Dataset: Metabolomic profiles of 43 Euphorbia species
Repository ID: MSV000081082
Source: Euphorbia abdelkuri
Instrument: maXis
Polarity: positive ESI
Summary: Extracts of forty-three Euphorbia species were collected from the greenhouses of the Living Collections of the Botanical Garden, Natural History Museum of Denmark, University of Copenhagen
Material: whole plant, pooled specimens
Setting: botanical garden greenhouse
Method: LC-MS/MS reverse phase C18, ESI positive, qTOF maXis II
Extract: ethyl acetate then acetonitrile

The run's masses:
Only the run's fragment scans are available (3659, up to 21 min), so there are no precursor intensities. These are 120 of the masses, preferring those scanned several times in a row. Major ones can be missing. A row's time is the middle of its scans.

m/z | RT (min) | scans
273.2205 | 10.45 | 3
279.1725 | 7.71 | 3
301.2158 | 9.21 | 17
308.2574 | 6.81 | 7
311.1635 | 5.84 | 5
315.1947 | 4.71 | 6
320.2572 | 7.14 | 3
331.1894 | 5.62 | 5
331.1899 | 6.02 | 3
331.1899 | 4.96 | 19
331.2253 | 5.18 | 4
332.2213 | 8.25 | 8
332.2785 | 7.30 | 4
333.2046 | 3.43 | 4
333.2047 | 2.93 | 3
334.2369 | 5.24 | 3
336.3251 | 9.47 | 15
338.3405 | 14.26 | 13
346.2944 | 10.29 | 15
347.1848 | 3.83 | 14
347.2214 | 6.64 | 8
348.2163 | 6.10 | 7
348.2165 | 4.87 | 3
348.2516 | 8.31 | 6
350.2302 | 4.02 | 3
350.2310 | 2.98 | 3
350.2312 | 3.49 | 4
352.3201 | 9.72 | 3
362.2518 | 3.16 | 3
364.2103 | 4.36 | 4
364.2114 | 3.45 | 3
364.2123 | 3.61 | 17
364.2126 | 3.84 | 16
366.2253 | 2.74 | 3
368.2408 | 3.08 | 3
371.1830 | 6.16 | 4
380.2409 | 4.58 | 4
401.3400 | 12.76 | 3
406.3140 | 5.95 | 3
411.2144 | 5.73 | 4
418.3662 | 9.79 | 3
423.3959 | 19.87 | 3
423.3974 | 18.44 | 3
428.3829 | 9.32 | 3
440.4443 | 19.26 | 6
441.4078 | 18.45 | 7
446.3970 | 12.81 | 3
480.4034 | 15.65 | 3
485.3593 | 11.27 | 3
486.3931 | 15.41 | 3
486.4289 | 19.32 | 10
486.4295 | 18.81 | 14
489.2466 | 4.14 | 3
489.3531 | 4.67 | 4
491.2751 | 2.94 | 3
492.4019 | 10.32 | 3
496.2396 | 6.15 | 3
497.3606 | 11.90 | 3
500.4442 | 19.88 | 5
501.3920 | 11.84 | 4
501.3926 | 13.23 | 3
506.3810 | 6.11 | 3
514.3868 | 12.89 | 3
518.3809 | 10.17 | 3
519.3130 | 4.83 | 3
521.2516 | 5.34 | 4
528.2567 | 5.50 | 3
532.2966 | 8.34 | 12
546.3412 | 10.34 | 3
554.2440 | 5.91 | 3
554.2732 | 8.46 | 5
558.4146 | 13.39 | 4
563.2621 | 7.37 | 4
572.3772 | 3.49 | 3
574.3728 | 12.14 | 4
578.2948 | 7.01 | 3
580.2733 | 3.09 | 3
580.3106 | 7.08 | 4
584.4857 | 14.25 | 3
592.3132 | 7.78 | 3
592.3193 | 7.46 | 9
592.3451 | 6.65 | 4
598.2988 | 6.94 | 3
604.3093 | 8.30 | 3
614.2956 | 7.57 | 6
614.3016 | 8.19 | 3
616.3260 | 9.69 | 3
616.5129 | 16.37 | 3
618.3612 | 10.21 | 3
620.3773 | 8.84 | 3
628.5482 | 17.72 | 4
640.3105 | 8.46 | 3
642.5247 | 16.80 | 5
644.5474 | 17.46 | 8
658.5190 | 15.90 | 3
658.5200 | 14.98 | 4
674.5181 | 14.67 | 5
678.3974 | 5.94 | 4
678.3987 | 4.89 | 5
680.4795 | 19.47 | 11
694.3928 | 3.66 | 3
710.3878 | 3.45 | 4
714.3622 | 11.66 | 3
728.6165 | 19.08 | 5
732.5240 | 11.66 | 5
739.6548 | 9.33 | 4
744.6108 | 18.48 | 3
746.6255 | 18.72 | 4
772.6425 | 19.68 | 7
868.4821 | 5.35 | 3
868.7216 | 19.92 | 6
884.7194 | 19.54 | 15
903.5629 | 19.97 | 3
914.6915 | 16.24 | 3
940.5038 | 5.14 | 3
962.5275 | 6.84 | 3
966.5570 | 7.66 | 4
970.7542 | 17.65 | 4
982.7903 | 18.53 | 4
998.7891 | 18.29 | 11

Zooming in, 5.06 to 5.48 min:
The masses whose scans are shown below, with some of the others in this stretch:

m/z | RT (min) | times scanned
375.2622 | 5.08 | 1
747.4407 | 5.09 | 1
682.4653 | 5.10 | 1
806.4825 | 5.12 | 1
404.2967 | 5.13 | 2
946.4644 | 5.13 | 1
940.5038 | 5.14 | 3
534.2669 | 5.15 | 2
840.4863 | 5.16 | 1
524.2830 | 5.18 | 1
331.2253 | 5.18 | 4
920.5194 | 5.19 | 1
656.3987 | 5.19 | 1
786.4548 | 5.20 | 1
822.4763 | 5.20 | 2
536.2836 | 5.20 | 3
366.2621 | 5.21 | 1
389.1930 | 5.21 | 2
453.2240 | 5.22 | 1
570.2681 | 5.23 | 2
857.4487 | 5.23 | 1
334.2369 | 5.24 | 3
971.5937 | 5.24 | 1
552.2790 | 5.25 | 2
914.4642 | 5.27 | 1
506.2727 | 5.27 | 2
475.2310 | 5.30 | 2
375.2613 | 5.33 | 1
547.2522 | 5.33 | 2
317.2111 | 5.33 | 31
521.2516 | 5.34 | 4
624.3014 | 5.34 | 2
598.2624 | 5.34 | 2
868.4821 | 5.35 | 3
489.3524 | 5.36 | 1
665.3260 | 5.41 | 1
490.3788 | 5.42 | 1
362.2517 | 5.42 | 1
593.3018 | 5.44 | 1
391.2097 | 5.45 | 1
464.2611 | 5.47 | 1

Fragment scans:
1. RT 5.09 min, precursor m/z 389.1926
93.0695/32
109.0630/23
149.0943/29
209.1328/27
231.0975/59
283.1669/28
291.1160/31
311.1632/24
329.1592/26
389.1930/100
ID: Small ions: 93.0695 C7H9+. No formula scored well. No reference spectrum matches.

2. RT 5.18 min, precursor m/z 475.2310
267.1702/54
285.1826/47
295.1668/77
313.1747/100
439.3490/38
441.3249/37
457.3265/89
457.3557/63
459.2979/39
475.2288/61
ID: Best ion formula, uncertain: C26H35O8+. Much of the strong signal is not assigned to this ion.

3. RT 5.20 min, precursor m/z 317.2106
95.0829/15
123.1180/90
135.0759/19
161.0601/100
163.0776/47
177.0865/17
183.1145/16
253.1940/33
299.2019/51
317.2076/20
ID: Reads as calcium adduct ion (CaC17H34ONa+). Estimated probability 0.57.

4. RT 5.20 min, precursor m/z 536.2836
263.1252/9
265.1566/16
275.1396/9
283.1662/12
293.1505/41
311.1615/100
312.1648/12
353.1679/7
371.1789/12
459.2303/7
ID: C28H42NO9+; most likely C28H38O9 as [M+NH4]+. No structure assigned. Estimated probability 0.94.
Peak formulas, by exact mass: 263.1252 = C15H19O4+; 265.1566 = C19H21O+; 283.1662 = C19H23O2+; 293.1505 = C20H21O2+; 311.1615 = C20H23O3+

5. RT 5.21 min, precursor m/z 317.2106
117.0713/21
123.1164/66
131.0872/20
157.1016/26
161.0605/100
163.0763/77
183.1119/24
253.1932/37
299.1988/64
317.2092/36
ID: Reads as calcium adduct ion (CaC17H34ONa+). Estimated probability 0.57.

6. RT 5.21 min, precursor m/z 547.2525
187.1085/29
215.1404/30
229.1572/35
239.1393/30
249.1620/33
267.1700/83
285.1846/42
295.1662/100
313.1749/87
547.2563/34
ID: No formula scored well. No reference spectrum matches.

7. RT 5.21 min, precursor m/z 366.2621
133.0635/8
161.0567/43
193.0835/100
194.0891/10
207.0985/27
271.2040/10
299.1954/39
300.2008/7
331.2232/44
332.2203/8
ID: Best ion formula, uncertain: C21H36NO4+. Much of the strong signal is not assigned to this ion.

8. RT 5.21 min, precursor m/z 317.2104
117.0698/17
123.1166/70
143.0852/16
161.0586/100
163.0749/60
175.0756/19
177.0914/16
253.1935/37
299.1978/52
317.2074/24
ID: Reads as calcium adduct ion (CaC17H34ONa+). Estimated probability 0.57.

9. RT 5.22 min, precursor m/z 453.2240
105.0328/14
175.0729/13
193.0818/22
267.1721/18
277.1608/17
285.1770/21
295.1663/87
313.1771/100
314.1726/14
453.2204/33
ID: Best ion formula, uncertain: C27H33O6+. Estimated probability 0.81.
Peak formulas, by exact mass: 105.0328 = C7H5O+; 267.1721 = C19H23O+; 295.1663 = C20H23O2+; 313.1771 = C20H25O3+; 453.2204 = precursor

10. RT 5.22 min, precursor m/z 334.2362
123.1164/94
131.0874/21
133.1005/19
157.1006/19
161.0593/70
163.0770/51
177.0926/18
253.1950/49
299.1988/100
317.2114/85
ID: Mass differences fit H2O + NH3 to 299.1988. Small ions: 157.1006 C12H13+, 133.1005 C10H13+, 123.1164 C9H15+. No formula scored well. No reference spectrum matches.

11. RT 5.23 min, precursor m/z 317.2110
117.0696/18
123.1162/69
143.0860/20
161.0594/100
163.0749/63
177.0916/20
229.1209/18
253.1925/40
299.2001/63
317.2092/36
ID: Reads as calcium adduct ion (CaC17H34ONa+). Estimated probability 0.57.

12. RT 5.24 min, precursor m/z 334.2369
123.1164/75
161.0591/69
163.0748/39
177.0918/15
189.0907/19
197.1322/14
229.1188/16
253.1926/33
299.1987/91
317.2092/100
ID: C20H32NO3+; most likely C20H28O3 as [M+NH4]+. No structure assigned. Estimated probability 0.99.
Peak formulas, by exact mass: 123.1164 = C9H15+; 161.0591 = C10H9O2+; 163.0748 = C10H11O2+; 189.0907 = C12H13O2+; 253.1926 = C19H25+; 299.1987 = C20H27O2+; 317.2092 = C20H29O3+

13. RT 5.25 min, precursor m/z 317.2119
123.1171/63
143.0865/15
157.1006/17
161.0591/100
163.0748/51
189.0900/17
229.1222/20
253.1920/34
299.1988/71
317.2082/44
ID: Reads as calcium adduct ion (CaC17H34ONa+). Estimated probability 0.57.

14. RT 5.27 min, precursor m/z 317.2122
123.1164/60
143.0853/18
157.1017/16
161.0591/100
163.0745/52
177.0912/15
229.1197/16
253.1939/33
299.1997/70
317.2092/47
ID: Reads as calcium adduct ion (CaC17H34ONa+). Estimated probability 0.57.

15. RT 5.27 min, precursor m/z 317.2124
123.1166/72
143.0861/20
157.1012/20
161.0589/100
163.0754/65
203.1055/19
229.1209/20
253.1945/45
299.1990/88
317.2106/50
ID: Reads as calcium adduct ion (CaC17H34ONa+). Estimated probability 0.57.

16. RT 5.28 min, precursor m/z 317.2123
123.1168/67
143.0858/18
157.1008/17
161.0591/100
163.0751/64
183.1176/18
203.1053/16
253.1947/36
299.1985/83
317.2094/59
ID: Reads as calcium adduct ion (CaC17H34ONa+). Estimated probability 0.57.

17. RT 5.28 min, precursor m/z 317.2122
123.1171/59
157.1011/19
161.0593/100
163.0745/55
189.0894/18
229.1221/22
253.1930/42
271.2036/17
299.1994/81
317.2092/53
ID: Reads as calcium adduct ion (CaC17H34ONa+). Estimated probability 0.57.

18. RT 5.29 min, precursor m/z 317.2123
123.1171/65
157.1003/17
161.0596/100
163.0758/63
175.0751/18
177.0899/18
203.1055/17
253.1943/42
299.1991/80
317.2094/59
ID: Reads as calcium adduct ion (CaC17H34ONa+). Estimated probability 0.57.

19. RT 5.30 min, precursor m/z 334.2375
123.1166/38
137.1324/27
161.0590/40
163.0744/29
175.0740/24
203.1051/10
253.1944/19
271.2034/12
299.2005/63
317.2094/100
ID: C20H32NO3+; most likely C20H28O3 as [M+NH4]+. No structure assigned. Estimated probability 0.99.
Peak formulas, by exact mass: 123.1166 = C9H15+; 137.1324 = C10H17+; 161.0590 = C10H9O2+; 163.0744 = C10H11O2+; 175.0740 = C11H11O2+; 203.1051 = C13H15O2+; 253.1944 = C19H25+; 271.2034 = C19H27O+; 317.2094 = C20H29O3+

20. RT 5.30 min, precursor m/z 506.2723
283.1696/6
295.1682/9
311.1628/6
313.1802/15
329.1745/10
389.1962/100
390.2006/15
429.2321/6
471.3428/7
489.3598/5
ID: Composition C27H40NO8+; not identified further. Estimated probability 0.96.
Peak formulas, by exact mass: 295.1682 = C20H23O2+; 311.1628 = C20H23O3+; 389.1962 = C25H27NO3+•

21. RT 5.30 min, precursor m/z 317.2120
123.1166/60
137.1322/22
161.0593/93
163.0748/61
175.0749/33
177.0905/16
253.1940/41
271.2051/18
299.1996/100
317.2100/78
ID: Reads as calcium adduct ion (CaC17H34ONa+). Estimated probability 0.57.

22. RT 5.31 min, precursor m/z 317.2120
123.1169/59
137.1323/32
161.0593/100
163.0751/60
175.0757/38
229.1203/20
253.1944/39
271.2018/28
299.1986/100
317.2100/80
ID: Reads as calcium adduct ion (CaC17H34ONa+). Estimated probability 0.57.

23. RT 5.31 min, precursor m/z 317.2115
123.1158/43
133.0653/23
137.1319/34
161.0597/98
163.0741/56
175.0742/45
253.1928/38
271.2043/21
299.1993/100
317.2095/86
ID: Reads as calcium adduct ion (CaC17H34ONa+). Estimated probability 0.57.

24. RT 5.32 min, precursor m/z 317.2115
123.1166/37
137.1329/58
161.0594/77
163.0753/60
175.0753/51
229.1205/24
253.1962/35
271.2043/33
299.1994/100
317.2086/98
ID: Reads as calcium adduct ion (CaC17H34ONa+). Estimated probability 0.57.

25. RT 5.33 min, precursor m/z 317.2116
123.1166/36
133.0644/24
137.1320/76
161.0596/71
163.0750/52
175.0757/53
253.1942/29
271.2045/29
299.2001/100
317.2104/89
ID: Reads as calcium adduct ion (CaC17H34ONa+). Estimated probability 0.57.

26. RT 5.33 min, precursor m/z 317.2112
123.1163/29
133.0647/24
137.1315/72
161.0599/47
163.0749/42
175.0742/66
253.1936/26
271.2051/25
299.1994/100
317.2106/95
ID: Reads as calcium adduct ion (CaC17H34ONa+). Estimated probability 0.57.

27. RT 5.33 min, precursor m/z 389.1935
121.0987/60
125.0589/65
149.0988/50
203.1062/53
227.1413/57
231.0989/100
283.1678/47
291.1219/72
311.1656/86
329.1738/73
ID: Mass differences fit C6H10O5 to 227.1413. Small ions: 125.0589 C7H9O2+. No formula scored well. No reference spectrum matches.

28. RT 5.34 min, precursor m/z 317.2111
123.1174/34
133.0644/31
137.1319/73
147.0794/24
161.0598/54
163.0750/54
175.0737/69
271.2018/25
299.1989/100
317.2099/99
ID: Reads as calcium adduct ion (CaC17H34ONa+). Estimated probability 0.57.

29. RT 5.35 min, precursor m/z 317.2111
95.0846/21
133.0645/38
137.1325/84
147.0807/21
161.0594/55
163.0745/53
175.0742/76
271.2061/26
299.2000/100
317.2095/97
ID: Reads as calcium adduct ion (CaC17H34ONa+). Estimated probability 0.57.

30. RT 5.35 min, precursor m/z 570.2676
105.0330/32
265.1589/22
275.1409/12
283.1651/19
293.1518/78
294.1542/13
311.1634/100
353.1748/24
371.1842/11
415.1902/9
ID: C31H40NO9+; most likely C31H36O9 as [M+NH4]+. No structure assigned. Estimated probability 0.92.
Peak formulas, by exact mass: 105.0330 = C7H5O+; 275.1409 = C20H19O+; 293.1518 = C20H21O2+; 311.1634 = C20H23O3+; 371.1842 = C22H27O5+

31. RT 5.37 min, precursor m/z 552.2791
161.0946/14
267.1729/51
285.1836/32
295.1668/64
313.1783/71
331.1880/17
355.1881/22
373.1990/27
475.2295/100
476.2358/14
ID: C28H42NO10+; most likely C28H38O10 as [M+NH4]+. No structure assigned. Estimated probability 0.98.
Peak formulas, by exact mass: 161.0946 = C11H13O+; 267.1729 = C19H23O+; 285.1836 = C19H25O2+; 295.1668 = C20H23O2+; 313.1783 = C20H25O3+; 331.1880 = C20H27O4+; 355.1881 = C22H27O4+; 373.1990 = C22H29O5+; 475.2295 = C26H35O8+
Structure candidates for C28H38O10 [M+NH4]+, most likely first: 18% C=C1C(OC(C)=O)CC(=O)C(C)(C)C=CC(C)C(=O)C2(OC(C)=O)CC(C)C(OC(C)=O)C2C1OC(C)=O; 7% CC(=O)OC1C(=O)C(C)=CC23OC2(CC(C)C3OC(C)=O)C(OC(C)=O)C(C)C(OC(C)=O)C2C1C2(C)C; 5% CC(=O)OC1C(C)=CC23OC2(CC(C)C3=O)C(OC(C)=O)C(C)C(OC(C)=O)C2C(C1OC(C)=O)C2(C)C; 4% CC(=O)OC1C(C)=CC23OC2(CC(C)C3OC(C)=O)C(=O)C(C)C(OC(C)=O)C2C(C1OC(C)=O)C2(C)C; 66% other

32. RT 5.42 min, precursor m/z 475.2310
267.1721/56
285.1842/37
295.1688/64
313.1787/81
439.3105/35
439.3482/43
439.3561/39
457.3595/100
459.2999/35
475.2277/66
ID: Best ion formula, uncertain: C26H35O8+. Much of the strong signal is not assigned to this ion.

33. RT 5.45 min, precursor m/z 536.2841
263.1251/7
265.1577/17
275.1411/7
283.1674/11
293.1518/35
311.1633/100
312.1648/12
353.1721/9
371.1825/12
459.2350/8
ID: C28H42NO9+; most likely C28H38O9 as [M+NH4]+. No structure assigned. Estimated probability 0.94.
Peak formulas, by exact mass: 263.1251 = C15H19O4+; 265.1577 = C19H21O+; 275.1411 = C20H19O+; 283.1674 = C19H23O2+; 293.1518 = C20H21O2+; 311.1633 = C20H23O3+; 371.1825 = C22H27O5+; 459.2350 = C26H35O7+

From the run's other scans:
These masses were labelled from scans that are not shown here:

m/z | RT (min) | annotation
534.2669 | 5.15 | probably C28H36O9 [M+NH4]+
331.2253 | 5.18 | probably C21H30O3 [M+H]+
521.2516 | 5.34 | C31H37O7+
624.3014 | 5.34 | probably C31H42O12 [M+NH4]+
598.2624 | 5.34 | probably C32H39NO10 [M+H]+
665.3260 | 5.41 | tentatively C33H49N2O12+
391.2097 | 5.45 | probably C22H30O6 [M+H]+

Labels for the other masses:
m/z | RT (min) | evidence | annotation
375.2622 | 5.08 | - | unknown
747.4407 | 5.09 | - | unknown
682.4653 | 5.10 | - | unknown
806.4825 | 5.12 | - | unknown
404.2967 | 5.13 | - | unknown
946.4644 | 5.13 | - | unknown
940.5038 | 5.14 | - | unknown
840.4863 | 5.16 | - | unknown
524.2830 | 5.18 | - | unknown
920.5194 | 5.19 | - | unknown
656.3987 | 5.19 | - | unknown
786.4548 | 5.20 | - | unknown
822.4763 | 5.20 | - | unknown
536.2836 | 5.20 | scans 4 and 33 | probably C28H38O9 [M+NH4]+
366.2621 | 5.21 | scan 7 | tentatively C21H36NO4+ (the spectrum may be mixed)
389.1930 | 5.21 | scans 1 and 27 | unknown
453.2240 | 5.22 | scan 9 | tentatively C27H33O6+
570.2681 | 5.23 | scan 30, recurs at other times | probably C31H36O9 [M+NH4]+ (perhaps background, or a peak's tail)
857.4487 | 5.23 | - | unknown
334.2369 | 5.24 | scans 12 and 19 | probably C20H28O3 [M+NH4]+
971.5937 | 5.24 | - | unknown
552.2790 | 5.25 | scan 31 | probably C28H38O10 [M+NH4]+
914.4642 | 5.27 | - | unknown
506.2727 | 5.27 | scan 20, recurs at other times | C27H40NO8+ (perhaps background, or a peak's tail)
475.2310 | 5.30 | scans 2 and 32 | tentatively C26H35O8+ (the spectrum may be mixed)
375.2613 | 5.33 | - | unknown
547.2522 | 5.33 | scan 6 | unknown
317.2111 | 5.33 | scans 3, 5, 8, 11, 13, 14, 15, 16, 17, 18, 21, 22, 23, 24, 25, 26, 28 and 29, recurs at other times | probably a calcium adduct ion (perhaps background, or a peak's tail)
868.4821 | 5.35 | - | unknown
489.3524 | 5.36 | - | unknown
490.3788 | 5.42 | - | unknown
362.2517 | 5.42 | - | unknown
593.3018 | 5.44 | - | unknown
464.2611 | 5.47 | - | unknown